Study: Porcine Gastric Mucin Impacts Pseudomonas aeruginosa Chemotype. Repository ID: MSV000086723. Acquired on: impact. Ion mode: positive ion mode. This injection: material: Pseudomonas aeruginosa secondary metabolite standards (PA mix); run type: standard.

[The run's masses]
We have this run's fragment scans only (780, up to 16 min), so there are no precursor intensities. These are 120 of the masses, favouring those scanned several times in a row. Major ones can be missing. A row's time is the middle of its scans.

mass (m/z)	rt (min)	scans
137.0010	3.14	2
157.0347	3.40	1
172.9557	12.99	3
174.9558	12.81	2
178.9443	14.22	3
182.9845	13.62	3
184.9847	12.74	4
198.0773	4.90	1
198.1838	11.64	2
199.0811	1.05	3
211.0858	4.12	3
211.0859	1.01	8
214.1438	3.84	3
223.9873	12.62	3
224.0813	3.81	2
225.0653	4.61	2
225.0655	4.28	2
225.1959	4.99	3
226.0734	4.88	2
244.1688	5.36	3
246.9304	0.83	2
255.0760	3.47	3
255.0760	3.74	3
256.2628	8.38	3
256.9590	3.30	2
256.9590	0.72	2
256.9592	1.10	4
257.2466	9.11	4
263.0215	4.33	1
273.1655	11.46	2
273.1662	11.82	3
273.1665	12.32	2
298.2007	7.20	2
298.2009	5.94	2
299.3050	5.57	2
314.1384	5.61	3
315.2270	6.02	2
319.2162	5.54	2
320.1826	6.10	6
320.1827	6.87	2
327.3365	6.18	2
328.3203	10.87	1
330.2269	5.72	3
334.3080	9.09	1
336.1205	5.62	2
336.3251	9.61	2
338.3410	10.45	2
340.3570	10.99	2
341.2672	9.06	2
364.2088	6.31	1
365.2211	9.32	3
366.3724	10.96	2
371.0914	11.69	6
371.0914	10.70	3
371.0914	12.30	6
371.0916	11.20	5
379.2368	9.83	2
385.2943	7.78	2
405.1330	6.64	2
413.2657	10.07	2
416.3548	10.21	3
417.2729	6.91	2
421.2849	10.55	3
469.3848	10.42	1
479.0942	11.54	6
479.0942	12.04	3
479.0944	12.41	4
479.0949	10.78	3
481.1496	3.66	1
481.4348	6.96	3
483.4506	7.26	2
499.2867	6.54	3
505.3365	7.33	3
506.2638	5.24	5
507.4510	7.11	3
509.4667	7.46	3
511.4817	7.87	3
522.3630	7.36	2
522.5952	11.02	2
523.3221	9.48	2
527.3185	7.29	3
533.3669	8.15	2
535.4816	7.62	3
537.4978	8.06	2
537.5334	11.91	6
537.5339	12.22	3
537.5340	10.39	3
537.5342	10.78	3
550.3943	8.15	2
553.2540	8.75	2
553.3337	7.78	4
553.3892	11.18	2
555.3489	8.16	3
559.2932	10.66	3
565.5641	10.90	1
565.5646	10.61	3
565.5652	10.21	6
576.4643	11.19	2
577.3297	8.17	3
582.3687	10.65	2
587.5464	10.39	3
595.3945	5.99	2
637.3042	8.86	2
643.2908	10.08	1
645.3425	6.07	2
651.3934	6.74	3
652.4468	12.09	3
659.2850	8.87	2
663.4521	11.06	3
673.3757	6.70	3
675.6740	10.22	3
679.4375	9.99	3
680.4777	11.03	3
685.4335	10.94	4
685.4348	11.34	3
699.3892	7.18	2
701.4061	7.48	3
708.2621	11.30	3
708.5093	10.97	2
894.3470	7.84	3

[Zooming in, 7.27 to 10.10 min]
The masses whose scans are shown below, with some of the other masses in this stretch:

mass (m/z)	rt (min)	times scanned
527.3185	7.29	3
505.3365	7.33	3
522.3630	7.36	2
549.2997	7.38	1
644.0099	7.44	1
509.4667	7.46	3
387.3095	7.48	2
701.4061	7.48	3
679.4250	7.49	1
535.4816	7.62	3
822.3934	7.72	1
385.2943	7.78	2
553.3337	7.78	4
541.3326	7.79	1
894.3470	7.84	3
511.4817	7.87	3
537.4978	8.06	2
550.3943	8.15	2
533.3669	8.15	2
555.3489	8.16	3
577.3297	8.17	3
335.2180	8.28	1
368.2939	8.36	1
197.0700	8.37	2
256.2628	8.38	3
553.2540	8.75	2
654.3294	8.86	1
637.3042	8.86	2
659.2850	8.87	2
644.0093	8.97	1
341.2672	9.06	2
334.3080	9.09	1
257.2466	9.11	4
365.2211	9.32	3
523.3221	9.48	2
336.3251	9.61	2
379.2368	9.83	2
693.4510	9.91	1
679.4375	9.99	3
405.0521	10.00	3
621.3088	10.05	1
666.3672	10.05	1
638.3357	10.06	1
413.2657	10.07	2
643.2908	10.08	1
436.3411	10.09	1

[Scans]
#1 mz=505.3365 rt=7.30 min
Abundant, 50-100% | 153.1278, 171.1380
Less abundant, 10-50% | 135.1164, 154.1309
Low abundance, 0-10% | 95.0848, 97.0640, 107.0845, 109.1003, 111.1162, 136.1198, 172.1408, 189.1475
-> C26H48O9, seen as [M+H]+. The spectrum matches Rha-C10-C10, C(CCCCCCC)(CC(=O)OC(CCCCCCC)CC(=O)O)OC1OC(C)C(O)C(O)C1O (MSI level 2). Regioisomers cannot be ruled out by MS2. Belongs to Lipids and lipid-like molecules / Fatty Acyls.
Peak formulas, by exact mass: 189.1475 C10H21O3+; 171.1380 C10H19O2+; 153.1278 C10H17O+; 135.1164 C10H15+; 111.1162 C8H15+; 109.1003 C8H13+; 107.0845 C8H11+; 97.0640 C6H9O+; 95.0848 C7H11+

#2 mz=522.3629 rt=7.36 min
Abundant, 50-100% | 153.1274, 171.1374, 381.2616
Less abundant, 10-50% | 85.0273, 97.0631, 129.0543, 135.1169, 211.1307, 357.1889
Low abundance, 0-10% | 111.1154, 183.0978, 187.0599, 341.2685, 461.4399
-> Elutes with scan 1, and the two masses fit one molecule, C26H48O9, as [M+H]+ there and [M+NH4]+ here. That would make the ion C26H52NO9+.
Peak formulas, by exact mass: 187.0599 C8H11O5+; 171.1374 C10H19O2+; 153.1274 C10H17O+; 135.1169 C10H15+; 129.0543 C6H9O3+; 85.0273 C4H5O2+

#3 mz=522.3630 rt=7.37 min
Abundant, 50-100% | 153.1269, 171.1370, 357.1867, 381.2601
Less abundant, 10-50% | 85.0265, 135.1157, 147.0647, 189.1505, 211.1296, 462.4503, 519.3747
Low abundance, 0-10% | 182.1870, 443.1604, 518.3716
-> Comes out with scan 1, and the two masses fit one molecule, C26H48O9, as [M+H]+ there and [M+NH4]+ here. [M+NH4]+ of C26H48O9; a weak lead is Rha-C10-C10, CCCCCCCC(CC(=O)O)OC(=O)CC(CCCCCCC)OC1OC(C)C(O)C(O)C1O or something close to it. Much of the strong signal is not assigned to this ion.

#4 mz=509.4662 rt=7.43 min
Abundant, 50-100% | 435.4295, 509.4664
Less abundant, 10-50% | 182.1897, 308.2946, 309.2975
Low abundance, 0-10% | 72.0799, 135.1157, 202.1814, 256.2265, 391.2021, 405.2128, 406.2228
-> Formula candidates: C31H61N2O3+, score 0.39.

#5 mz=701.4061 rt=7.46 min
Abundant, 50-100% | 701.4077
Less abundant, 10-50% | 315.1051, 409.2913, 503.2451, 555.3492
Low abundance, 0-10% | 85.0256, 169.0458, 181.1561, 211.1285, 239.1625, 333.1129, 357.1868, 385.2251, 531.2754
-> [M+Na]+ of C34H62O13; a weak lead is CCCCCCCCCC(CC(=O)O)OC(=O)CC(CCCCCCC)OC1OC(C)C(O)C(O)C1OC1OC(C)C(O)C(O)C1O or something close to it. (p = 0.52).
Possible structures for C34H62O13 [M+Na]+ (probability): CCCCCCCCCC(CC(=O)O)OC(=O)CC(CCCCCCC)OC1OC(C)C(O)C(O)C1OC1OC(C)C(O)C(O)C1O: 0.38; something else: 0.62
Peak formulas, by exact mass: 701.4077 C34H62NaO13+ precursor; 555.3492 C28H52NaO9+; 531.2754 C24H44NaO11+; 503.2451 C22H40NaO11+; 409.2913 C22H42NaO5+; 357.1868 C16H30NaO7+; 333.1129 C21H17O4+; 315.1051 C12H20NaO8+; 181.1561 C10H22NaO+; 169.0458 C6H10NaO4+; 85.0256 C2H6NaO2+

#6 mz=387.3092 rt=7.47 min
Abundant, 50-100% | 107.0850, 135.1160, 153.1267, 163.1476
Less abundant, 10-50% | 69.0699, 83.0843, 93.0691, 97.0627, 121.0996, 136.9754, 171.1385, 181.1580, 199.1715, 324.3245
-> Likely formula C22H42O5 ([M+H]+, ion C22H43O5+). (p = 0.96). Likely class: Fatty Acyls.
Possible structures for C22H42O5 [M+H]+ (probability): 3-(10-hydroxydecanoyloxy)dodecanoic acid, CCCCCCCCCC(CC(=O)O)OC(=O)CCCCCCCCCO: 0.18; 3-hydroxydecanoyl 3-hydroxydodecanoate, CCCCCCCCCC(O)CC(=O)OC(=O)CC(O)CCCCCCC: 0.16; something else: 0.66
Peak formulas, by exact mass: 181.1580 C12H21O+; 171.1385 C10H19O2+; 163.1476 C12H19+; 153.1267 C10H17O+; 135.1160 C10H15+; 107.0850 C8H11+; 93.0691 C7H9+; 69.0699 C5H9+

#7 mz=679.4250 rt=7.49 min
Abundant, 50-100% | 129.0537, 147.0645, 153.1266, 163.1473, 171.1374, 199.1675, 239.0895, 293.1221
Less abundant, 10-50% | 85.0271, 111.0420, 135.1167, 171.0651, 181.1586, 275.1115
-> Elutes with scan 5, and the two masses fit one molecule, C34H62O13, as [M+Na]+ there and [M+H]+ here. Going by this scan only: [M+H]+ of C34H62O13; a weak lead is CCCCCCCCCC(CC(=O)OC(CCCCCCC)CC(=O)O)OC1OC(C)C(O)C(O)C1OC1OC(C)C(O)C(O)C1O or something close to it. (p = 0.52). Likely class: Fatty Acyls.
Possible structures for C34H62O13 [M+H]+ (probability): CCCCCCCCCC(CC(=O)OC(CCCCCCC)CC(=O)O)OC1OC(C)C(O)C(O)C1OC1OC(C)C(O)C(O)C1O: 0.18; CCCCCCCCCC(CC(=O)O)OC(=O)CC(CCCCCCC)OC1OC(C)C(O)C(O)C1OC1OC(C)C(O)C(O)C1O: 0.14; something else: 0.68
Peak formulas, by exact mass: 293.1221 C12H21O8+; 275.1115 C12H19O7+; 181.1586 C12H21O+; 171.1374 C10H19O2+; 171.0651 C8H11O4+; 163.1473 C12H19+; 153.1266 C10H17O+; 147.0645 C6H11O4+; 135.1167 C10H15+; 129.0537 C6H9O3+

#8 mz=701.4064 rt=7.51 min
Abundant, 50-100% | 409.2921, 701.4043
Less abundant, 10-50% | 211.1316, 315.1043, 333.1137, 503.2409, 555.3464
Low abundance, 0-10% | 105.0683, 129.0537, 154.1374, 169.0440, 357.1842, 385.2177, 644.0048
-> [M+Na]+ of C34H62O13; a weak lead is CCCCCCCCCC(CC(=O)O)OC(=O)CC(CCCCCCC)OC1OC(C)C(O)C(O)C1OC1OC(C)C(O)C(O)C1O or something close to it. (p = 0.52). Likely class: Fatty Acyls.
Possible structures for C34H62O13 [M+Na]+ (probability): CCCCCCCCCC(CC(=O)O)OC(=O)CC(CCCCCCC)OC1OC(C)C(O)C(O)C1OC1OC(C)C(O)C(O)C1O: 0.38; something else: 0.62
Peak formulas, by exact mass: 701.4043 C34H62NaO13+ precursor; 409.2921 C22H42NaO5+; 357.1842 C25H25O2+; 333.1137 C12H22NaO9+; 315.1043 C12H20NaO8+; 211.1316 C12H19O3+; 129.0537 C6H9O3+

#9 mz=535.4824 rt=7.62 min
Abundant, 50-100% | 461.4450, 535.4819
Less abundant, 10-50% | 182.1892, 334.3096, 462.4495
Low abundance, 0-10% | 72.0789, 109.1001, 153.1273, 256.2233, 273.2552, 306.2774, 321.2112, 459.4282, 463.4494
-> Formula candidates: C33H63N2O3+, score 0.70. If right, neutral C33H62N2O3, [M+H]+. Assuming C33H63N2O3+: assigned ions: 461.4450 C30H57N2O+, 334.3096 C22H40NO+, 182.1892 C12H24N+.

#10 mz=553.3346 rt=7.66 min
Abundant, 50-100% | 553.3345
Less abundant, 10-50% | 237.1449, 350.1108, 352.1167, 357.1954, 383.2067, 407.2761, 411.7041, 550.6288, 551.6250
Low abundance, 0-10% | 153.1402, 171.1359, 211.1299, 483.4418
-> Best ion formula, uncertain: C28H50NaO9+.

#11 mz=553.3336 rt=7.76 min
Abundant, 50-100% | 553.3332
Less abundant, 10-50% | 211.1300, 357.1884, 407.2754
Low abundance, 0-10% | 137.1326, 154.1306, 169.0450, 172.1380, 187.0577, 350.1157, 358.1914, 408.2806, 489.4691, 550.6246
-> Likely formula C28H50O9 ([M+Na]+, ion C28H50NaO9+). A better scan would help confirm this. (p = 0.90).
Possible structures for C28H50O9 [M+Na]+ (probability): CCCCCCCC=CC(CC(=O)O)OC(=O)CC(CCCCCCC)OC1OC(C)C(O)C(O)C1O (in silico): 0.09; CCCCC=CCCCC(CC(=O)OC(CCCCCCC)CC(=O)O)OC1OC(C)C(O)C(O)C1O: 0.07; something else: 0.84
Peak formulas, by exact mass: 553.3332 C28H50NaO9+ precursor; 407.2754 C22H40NaO5+; 357.1884 C16H30NaO7+; 211.1300 C10H20NaO3+; 187.0577 C6H12NaO5+

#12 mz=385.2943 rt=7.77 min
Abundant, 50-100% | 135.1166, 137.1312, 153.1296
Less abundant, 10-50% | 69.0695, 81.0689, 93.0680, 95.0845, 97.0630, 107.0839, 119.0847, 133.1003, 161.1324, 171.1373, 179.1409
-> Small ions: 161.1324 C12H17+, 135.1166 C10H15+, 133.1003 C10H13+, 119.0847 C9H11+, 69.0695 C5H9+.

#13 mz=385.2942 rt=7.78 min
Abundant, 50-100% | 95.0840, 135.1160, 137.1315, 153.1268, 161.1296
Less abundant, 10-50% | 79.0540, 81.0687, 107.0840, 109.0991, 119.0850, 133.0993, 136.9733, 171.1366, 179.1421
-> Best ion formula, uncertain: C22H41O5+. The call may need more than this one scan. (p = 0.56).
Possible structures (probability): Span 40, CCCCCCCCCCCCCCCC(=O)OCC(O)C1OCC(O)C1O as [M+H-H2O]+: 0.34; CCCCCCCCCCCCCCCC(=O)OC1COC2C(O)COC12 as [M+H]+: 0.10; something else: 0.56
Peak formulas, by exact mass: 179.1421 C12H19O+; 171.1366 C10H19O2+; 153.1268 C10H17O+; 137.1315 C10H17+; 135.1160 C10H15+; 119.0850 C9H11+; 79.0540 C6H7+

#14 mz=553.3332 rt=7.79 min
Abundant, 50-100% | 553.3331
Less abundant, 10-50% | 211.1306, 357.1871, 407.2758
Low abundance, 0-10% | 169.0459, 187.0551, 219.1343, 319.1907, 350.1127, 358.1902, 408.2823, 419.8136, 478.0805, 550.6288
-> Likely formula C28H50O9 ([M+Na]+, ion C28H50NaO9+). (p = 0.97).
Possible structures for C28H50O9 [M+Na]+ (probability): CCCCCCC=CCC(CC(=O)OC(CCCCCCC)CC(=O)O)OC1OC(C)C(O)C(O)C1O: 0.12; CCCCCCCC=CC(CC(=O)O)OC(=O)CC(CCCCCCC)OC1OC(C)C(O)C(O)C1O (in silico): 0.11; something else: 0.77
Peak formulas, by exact mass: 553.3331 C28H50NaO9+ precursor; 407.2758 C22H40NaO5+; 357.1871 C16H30NaO7+; 211.1306 C10H20NaO3+; 169.0459 C6H10NaO4+

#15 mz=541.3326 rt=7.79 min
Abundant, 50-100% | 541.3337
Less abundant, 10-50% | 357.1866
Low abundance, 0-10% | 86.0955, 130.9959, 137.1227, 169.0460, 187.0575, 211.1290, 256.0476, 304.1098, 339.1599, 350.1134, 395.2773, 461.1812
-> Likely formula C27H50O9 ([M+Na]+, ion C27H50NaO9+). (p = 0.95). Likely class: Fatty Acyls.
Possible structures for C27H50O9 [M+Na]+ (probability): CCCCCCCCC(CC(=O)O)OC(=O)CC(CCCCCCC)OC1OC(C)C(O)C(O)C1O (in silico): 0.14; CCCCCCCC(CC(=O)OC)OC(=O)CC(CCCCCCC)OC1OC(C)C(O)C(O)C1O (in silico): 0.05; something else: 0.81
Peak formulas, by exact mass: 541.3337 C27H50NaO9+ precursor; 357.1866 C16H30NaO7+; 187.0575 C6H12NaO5+; 169.0460 C6H10NaO4+

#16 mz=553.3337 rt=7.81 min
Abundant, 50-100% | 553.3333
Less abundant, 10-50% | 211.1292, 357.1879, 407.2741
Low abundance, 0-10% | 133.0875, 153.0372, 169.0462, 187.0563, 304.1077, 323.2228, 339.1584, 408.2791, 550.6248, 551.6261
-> Likely formula C28H50O9 ([M+Na]+, ion C28H50NaO9+). (p = 0.96). Likely class: Fatty Acyls.
Possible structures for C28H50O9 [M+Na]+ (probability): CCCCCCC=CCC(CC(=O)OC(CCCCCCC)CC(=O)O)OC1OC(C)C(O)C(O)C1O: 0.12; CCCCCCCC=CC(CC(=O)O)OC(=O)CC(CCCCCCC)OC1OC(C)C(O)C(O)C1O (in silico): 0.11; something else: 0.77
Peak formulas, by exact mass: 553.3333 C28H50NaO9+ precursor; 407.2741 C22H40NaO5+; 357.1879 C16H30NaO7+; 211.1292 C10H20NaO3+; 169.0462 C6H10NaO4+

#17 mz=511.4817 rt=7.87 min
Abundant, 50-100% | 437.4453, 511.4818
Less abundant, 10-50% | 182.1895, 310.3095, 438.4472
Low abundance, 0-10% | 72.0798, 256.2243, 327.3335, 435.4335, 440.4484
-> Formula candidates: C31H63N2O3+, score 0.26.

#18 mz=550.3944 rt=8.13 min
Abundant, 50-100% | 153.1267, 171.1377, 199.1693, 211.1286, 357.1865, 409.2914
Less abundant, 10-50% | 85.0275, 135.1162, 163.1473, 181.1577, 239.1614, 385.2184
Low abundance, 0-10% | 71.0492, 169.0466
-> Ion formula C28H56NO9+; adduct and structure open. (p = 1.00). Likely class: Fatty Acyls.
Peak formulas, by exact mass: 199.1693 C12H23O2+; 181.1577 C12H21O+; 171.1377 C10H19O2+; 163.1473 C12H19+; 153.1267 C10H17O+; 135.1162 C10H15+; 85.0275 C4H5O2+; 71.0492 C4H7O+

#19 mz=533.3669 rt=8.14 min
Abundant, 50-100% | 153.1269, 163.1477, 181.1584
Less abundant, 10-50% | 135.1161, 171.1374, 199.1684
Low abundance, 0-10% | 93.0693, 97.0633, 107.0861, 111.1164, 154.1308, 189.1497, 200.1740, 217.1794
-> [M+H]+ of C28H52O9; a weak lead is CCCCCCCCCC(CC(=O)OC(CCCCCCC)CC(=O)O)OC1OC(C)C(O)C(O)C1O or something close to it. (p = 0.52). Likely class: Fatty Acyls.
Possible structures for C28H52O9 [M+H]+ (probability): CCCCCCCCCC(CC(=O)OC(CCCCCCC)CC(=O)O)OC1OC(C)C(O)C(O)C1O: 0.18; CCCCCCCCCC(CC(=O)O)OC(=O)CC(CCCCCCC)OC1OC(C)C(O)C(O)C1O: 0.18; something else: 0.64
Peak formulas, by exact mass: 217.1794 C12H25O3+; 199.1684 C12H23O2+; 181.1584 C12H21O+; 171.1374 C10H19O2+; 163.1477 C12H19+; 153.1269 C10H17O+; 135.1161 C10H15+; 111.1164 C8H15+; 107.0861 C8H11+; 93.0693 C7H9+

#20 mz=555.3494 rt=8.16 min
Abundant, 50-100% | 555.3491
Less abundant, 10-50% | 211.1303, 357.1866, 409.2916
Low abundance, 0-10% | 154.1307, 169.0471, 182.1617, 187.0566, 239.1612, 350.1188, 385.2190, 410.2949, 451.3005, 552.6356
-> Appears at about the same time as scan 19, and together they fit one molecule, C28H52O9, as [M+H]+ there and [M+Na]+ here. Going by this scan only: [M+Na]+ of C28H52O9; a weak lead is CCCCCCCCCC(CC(=O)O)OC(=O)CC(CCCCCCC)OC1OC(C)C(O)C(O)C1O or something close to it. (p = 0.52).
Possible structures for C28H52O9 [M+Na]+ (probability): CCCCCCCCCC(CC(=O)O)OC(=O)CC(CCCCCCC)OC1OC(C)C(O)C(O)C1O: 0.40; CCCCCCCCCC(CC(=O)OC(CCCCCCC)CC(=O)O)OC1OC(C)C(O)C(O)C1O: 0.15; something else: 0.45
Peak formulas, by exact mass: 555.3491 C28H52NaO9+ precursor; 409.2916 C22H42NaO5+; 385.2190 C18H34NaO7+; 357.1866 C16H30NaO7+; 239.1612 C12H24NaO3+; 211.1303 C10H20NaO3+; 187.0566 C6H12NaO5+; 169.0471 C6H10NaO4+

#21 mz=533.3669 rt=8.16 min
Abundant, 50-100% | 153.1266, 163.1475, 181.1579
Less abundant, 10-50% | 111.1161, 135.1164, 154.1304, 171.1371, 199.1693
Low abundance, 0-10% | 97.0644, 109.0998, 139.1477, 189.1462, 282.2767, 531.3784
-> [M+H]+ of C28H52O9; a weak lead is CCCCCCCCCC(CC(=O)OC(CCCCCCC)CC(=O)O)OC1OC(C)C(O)C(O)C1O or something close to it. (p = 0.52). Likely class: Fatty Acyls.
Possible structures for C28H52O9 [M+H]+ (probability): CCCCCCCCCC(CC(=O)OC(CCCCCCC)CC(=O)O)OC1OC(C)C(O)C(O)C1O: 0.18; CCCCCCCCCC(CC(=O)O)OC(=O)CC(CCCCCCC)OC1OC(C)C(O)C(O)C1O: 0.18; something else: 0.64
Peak formulas, by exact mass: 199.1693 C12H23O2+; 181.1579 C12H21O+; 171.1371 C10H19O2+; 163.1475 C12H19+; 153.1266 C10H17O+; 139.1477 C10H19+; 135.1164 C10H15+; 111.1161 C8H15+; 97.0644 C6H9O+

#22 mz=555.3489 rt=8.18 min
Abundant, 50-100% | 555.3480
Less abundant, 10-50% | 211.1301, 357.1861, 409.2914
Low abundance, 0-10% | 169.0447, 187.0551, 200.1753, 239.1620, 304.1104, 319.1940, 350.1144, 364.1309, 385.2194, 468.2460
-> Appears at about the same time as scan 19, and the two masses fit one molecule, C28H52O9, as [M+H]+ there and [M+Na]+ here. Going by this scan only: [M+Na]+ of C28H52O9; a weak lead is CCCCCCCCCC(CC(=O)O)OC(=O)CC(CCCCCCC)OC1OC(C)C(O)C(O)C1O or something close to it. (p = 0.51). Likely class: Fatty Acyls. A better scan would help confirm this.
Possible structures for C28H52O9 [M+Na]+ (probability): CCCCCCCCCC(CC(=O)O)OC(=O)CC(CCCCCCC)OC1OC(C)C(O)C(O)C1O: 0.36; CCCCCCCCCC(CC(=O)OC(CCCCCCC)CC(=O)O)OC1OC(C)C(O)C(O)C1O: 0.13; something else: 0.51
Peak formulas, by exact mass: 555.3480 C28H52NaO9+ precursor; 409.2914 C22H42NaO5+; 385.2194 C18H34NaO7+; 357.1861 C16H30NaO7+; 239.1620 C12H24NaO3+; 211.1301 C10H20NaO3+

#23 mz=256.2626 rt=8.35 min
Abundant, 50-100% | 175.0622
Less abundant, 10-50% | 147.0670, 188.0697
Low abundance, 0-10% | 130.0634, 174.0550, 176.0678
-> Ion formula C16H34NO+; adduct and structure open. A better scan would help confirm this. Much of the strong signal is not assigned to this ion.

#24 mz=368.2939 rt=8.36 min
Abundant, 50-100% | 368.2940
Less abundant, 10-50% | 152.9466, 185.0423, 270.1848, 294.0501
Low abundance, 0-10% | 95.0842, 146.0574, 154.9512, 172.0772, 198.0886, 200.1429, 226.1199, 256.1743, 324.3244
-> Unknown.

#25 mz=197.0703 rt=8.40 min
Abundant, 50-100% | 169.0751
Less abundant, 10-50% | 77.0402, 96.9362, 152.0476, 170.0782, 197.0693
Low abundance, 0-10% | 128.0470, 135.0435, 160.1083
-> Precursor loses CO to 169.0751, CH3NO to 152.0476. Formula candidates: C12H9N2O+, score 0.29.

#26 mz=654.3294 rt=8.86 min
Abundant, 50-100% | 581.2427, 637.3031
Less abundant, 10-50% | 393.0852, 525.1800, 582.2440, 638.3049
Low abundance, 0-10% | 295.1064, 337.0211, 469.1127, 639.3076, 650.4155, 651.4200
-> Precursor loses NH3 to 637.3031. Formula candidates: C36H49ClN3O6+, score 0.11; C42H44N3O4+, score 0.10.

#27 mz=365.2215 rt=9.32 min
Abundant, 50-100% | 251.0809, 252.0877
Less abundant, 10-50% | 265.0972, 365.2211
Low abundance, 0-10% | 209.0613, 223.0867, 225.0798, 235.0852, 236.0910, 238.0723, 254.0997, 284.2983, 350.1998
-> Likely formula C23H28N2O2 ([M+H]+, ion C23H29N2O2+). (p = 0.95).
Peak formulas, by exact mass: 365.2211 C23H29N2O2+ precursor; 265.0972 C16H13N2O2+; 252.0877 C15H12N2O2+•; 251.0809 C15H11N2O2+; 235.0852 C15H11N2O+

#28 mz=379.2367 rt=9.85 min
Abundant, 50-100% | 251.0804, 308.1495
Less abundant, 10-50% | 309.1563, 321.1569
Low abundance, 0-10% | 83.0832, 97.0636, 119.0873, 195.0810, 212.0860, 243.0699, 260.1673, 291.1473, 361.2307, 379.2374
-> Likely formula C24H30N2O2 ([M+H]+, ion C24H31N2O2+). A better scan would help confirm this. (p = 0.75).
Peak formulas, by exact mass: 379.2374 C24H31N2O2+ precursor; 291.1473 C19H19N2O+ loss of C5H12O; 251.0804 C15H11N2O2+

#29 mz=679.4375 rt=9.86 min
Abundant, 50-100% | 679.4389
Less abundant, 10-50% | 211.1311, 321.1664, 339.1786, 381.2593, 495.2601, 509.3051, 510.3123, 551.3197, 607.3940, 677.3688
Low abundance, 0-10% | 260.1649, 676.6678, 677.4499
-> Best ion formula, uncertain: C36H64NaO10+.

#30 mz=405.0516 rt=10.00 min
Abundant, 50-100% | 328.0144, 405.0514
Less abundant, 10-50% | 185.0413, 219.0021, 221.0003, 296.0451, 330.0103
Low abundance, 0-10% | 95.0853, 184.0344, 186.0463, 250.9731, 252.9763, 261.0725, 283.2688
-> Likely formula C24H18ClS2 ([M]+, ion C24H18ClS2+). (p = 0.88).
Possible structures for C24H18ClS2 [M]+ (probability): Clc1ccc(Sc2ccc([S+](c3ccccc3)c3ccccc3)cc2)cc1 (in silico): 0.18; (4-chlorophenyl)-phenyl-(4-phenylsulfanylphenyl)sulfanium, Clc1ccc([S+](c2ccccc2)c2ccc(Sc3ccccc3)cc2)cc1: 0.08; something else: 0.74
Peak formulas, by exact mass: 405.0514 C24H18ClS2+ precursor; 328.0144 C18H13ClS2+•; 261.0725 C18H13S+; 219.0021 C12H8ClS+; 185.0413 C12H9S+

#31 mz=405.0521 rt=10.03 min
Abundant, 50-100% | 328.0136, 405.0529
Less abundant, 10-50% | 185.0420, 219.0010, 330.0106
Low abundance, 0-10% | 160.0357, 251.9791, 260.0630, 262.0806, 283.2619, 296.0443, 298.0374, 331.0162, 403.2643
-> Likely formula C24H18ClS2 ([M]+, ion C24H18ClS2+). (p = 0.86).
Possible structures for C24H18ClS2 [M]+ (probability): Clc1ccc(Sc2ccc([S+](c3ccccc3)c3ccccc3)cc2)cc1 (in silico): 0.18; (4-chlorophenyl)-phenyl-(4-phenylsulfanylphenyl)sulfanium, Clc1ccc([S+](c2ccccc2)c2ccc(Sc3ccccc3)cc2)cc1: 0.08; something else: 0.74
Peak formulas, by exact mass: 405.0529 C24H18ClS2+ precursor; 328.0136 C18H13ClS2+•; 185.0420 C12H9S+

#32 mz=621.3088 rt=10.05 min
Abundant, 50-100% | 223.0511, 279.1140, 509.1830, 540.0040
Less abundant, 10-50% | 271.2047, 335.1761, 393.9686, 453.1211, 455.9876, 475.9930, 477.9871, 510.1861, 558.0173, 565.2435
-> Likely formula C33H50O7P2 ([M+H]+, ion C33H51O7P2+). (p = 0.91).
Possible structures for C33H50O7P2 [M+H]+ (probability): CC(C)(C)c1ccc(OP2OCC3(CO2)COP(=O)(Oc2ccc(C(C)(C)C)cc2C(C)(C)C)OC3)c(C(C)(C)C)c1: 0.12; something else: 0.88
Peak formulas, by exact mass: 509.1830 C25H35O7P2+; 453.1211 C21H27O7P2+; 335.1761 C19H28O3P+; 279.1140 C15H20O3P+; 271.2047 C19H27O+; 223.0511 C11H12O3P+

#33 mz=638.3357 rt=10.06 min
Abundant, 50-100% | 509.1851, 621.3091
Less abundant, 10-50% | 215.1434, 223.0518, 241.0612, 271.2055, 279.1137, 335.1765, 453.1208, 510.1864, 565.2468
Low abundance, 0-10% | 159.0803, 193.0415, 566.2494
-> Elutes with scan 32, and the two masses fit one molecule, C33H50O7P2, as [M+H]+ there and [M+NH4]+ here. Tentatively CC(C)(C)c1ccc(OP2OCC3(CO2)COP(=O)(Oc2ccc(C(C)(C)C)cc2C(C)(C)C)OC3)c(C(C)(C)C)c1 (C33H50O7P2, [M+NH4]+). (p = 0.53).
Possible structures for C33H50O7P2 [M+NH4]+ (probability): CC(C)(C)c1ccc(OP2OCC3(CO2)COP(=O)(Oc2ccc(C(C)(C)C)cc2C(C)(C)C)OC3)c(C(C)(C)C)c1: 0.53; something else: 0.47
Peak formulas, by exact mass: 621.3091 C33H51O7P2+ loss of NH3; 565.2468 C29H43O7P2+ loss of C4H11N; 509.1851 C25H35O7P2+; 453.1208 C21H27O7P2+; 335.1765 C19H28O3P+; 279.1137 C15H20O3P+; 271.2055 C19H27O+; 241.0612 C11H14O4P+; 223.0518 C11H12O3P+; 215.1434 C15H19O+; 159.0803 C11H11O+

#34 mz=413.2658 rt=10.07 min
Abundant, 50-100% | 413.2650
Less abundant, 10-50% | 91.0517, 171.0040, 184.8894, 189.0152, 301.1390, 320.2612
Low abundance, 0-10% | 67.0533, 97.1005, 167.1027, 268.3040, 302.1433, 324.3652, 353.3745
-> [M+Na]+ of C24H38O4; a weak lead is Diisooctyl phthalate, CC(C)CCCCCOC(=O)c1ccccc1C(=O)OCCCCCC(C)C or something close to it. (p = 0.60). Likely class: Benzene and substituted derivatives.
Peak formulas, by exact mass: 413.2650 C24H38NaO4+ precursor; 301.1390 C16H22NaO4+; 189.0152 C8H6NaO4+; 97.1005 C7H13+; 67.0533 C5H7+

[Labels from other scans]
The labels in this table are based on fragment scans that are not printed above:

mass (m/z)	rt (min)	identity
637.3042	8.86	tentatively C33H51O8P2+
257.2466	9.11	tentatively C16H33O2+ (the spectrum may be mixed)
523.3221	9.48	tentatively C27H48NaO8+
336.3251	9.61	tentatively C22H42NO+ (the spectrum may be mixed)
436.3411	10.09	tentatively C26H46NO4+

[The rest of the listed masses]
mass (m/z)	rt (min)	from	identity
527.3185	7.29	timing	probably [M+Na]+ of the molecule that gives 505.3365 (putatively Rha-C10-C10 or an isomer)
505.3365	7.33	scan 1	putatively Rha-C10-C10 or an isomer, C26H48O9 [M+H]+
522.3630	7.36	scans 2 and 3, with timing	probably [M+NH4]+ of the molecule that gives 505.3365 (putatively Rha-C10-C10 or an isomer)
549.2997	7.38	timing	probably [M+2Na-H]+ of the molecule that gives 505.3365 (putatively Rha-C10-C10 or an isomer)
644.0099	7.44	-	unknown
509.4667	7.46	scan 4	unknown
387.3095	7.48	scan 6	probably C22H42O5 [M+H]+
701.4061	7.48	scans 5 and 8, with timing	tentatively CCCCCCCCCC(CC(=O)O)OC(=O)CC(CCCCCCC)OC1OC(C)C(O)C(O)C1OC1OC(C)C(O)C(O)C1O or an isomer, C34H62O13 [M+Na]+, though it may just be [M+Na]+ of the molecule that gives 679.4250 (C34H62O13)
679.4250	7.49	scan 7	tentatively CCCCCCCCCC(CC(=O)OC(CCCCCCC)CC(=O)O)OC1OC(C)C(O)C(O)C1OC1OC(C)C(O)C(O)C1O or an isomer, C34H62O13 [M+H]+
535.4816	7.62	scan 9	unknown
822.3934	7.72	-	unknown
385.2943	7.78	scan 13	tentatively C22H41O5+
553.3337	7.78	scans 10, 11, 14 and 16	probably C28H50O9 [M+Na]+
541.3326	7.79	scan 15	probably C27H50O9 [M+Na]+
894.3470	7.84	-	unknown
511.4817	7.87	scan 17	unknown
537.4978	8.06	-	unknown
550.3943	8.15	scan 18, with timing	probably [M+NH4]+ of the molecule that gives 533.3669 (C28H52O9)
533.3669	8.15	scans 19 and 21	tentatively CCCCCCCCCC(CC(=O)OC(CCCCCCC)CC(=O)O)OC1OC(C)C(O)C(O)C1O or an isomer, C28H52O9 [M+H]+
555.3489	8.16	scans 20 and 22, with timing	tentatively CCCCCCCCCC(CC(=O)O)OC(=O)CC(CCCCCCC)OC1OC(C)C(O)C(O)C1O or an isomer, C28H52O9 [M+Na]+, though it may just be [M+Na]+ of the molecule that gives 533.3669 (C28H52O9)
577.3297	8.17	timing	probably [M+2Na-H]+ of the molecule that gives 533.3669 (C28H52O9)
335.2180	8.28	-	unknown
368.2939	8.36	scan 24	unknown
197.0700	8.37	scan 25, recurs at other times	unknown (perhaps background, or a peak's tail)
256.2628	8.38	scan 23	probably C16H34NO+ (the spectrum may be mixed)
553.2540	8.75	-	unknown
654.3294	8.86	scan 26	unknown
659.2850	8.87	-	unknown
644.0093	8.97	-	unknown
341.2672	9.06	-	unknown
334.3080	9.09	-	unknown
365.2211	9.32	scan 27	probably C23H28N2O2 [M+H]+
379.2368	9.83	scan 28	probably C24H30N2O2 [M+H]+
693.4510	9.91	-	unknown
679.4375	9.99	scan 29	tentatively C36H64NaO10+
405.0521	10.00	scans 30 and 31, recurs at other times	probably C24H18ClS2 [M]+ (perhaps background, or a peak's tail)
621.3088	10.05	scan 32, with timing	probably [M+H]+ of the molecule that gives 638.3357 (C33H50O7P2), usually a lab contaminant
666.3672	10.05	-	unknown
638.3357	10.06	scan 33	tentatively CC(C)(C)c1ccc(OP2OCC3(CO2)COP(=O)(Oc2ccc(C(C)(C)C)cc2C(C)(C)C)OC3)c(C(C)(C)C)c1, C33H50O7P2 [M+NH4]+, usually a lab contaminant
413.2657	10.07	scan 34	tentatively Diisooctyl phthalate or an isomer, C24H38O4 [M+Na]+, usually a lab contaminant
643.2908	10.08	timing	probably [M+Na]+ of the molecule that gives 638.3357 (C33H50O7P2), usually a lab contaminant

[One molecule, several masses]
- At 7.33 min, 4 masses probably come from one molecule, putatively Rha-C10-C10 or an isomer (C26H48O9): 505.3365 [M+H]+, 527.3185 [M+Na]+, 522.3630 [M+NH4]+ and 549.2997 [M+2Na-H]+.
- At 8.15 min, 3 masses probably come from one molecule, tentatively CCCCCCCCCC(CC(=O)OC(CCCCCCC)CC(=O)O)OC1OC(C)C(O)C(O)C1O or an isomer (C28H52O9): 533.3669 [M+H]+, 550.3943 [M+NH4]+ and 577.3297 [M+2Na-H]+.
- At 10.06 min, 3 masses probably come from one molecule, tentatively CC(C)(C)c1ccc(OP2OCC3(CO2)COP(=O)(Oc2ccc(C(C)(C)C)cc2C(C)(C)C)OC3)c(C(C)(C)C)c1 (C33H50O7P2), usually a lab contaminant: 638.3357 [M+NH4]+, 621.3088 [M+H]+ and 643.2908 [M+Na]+.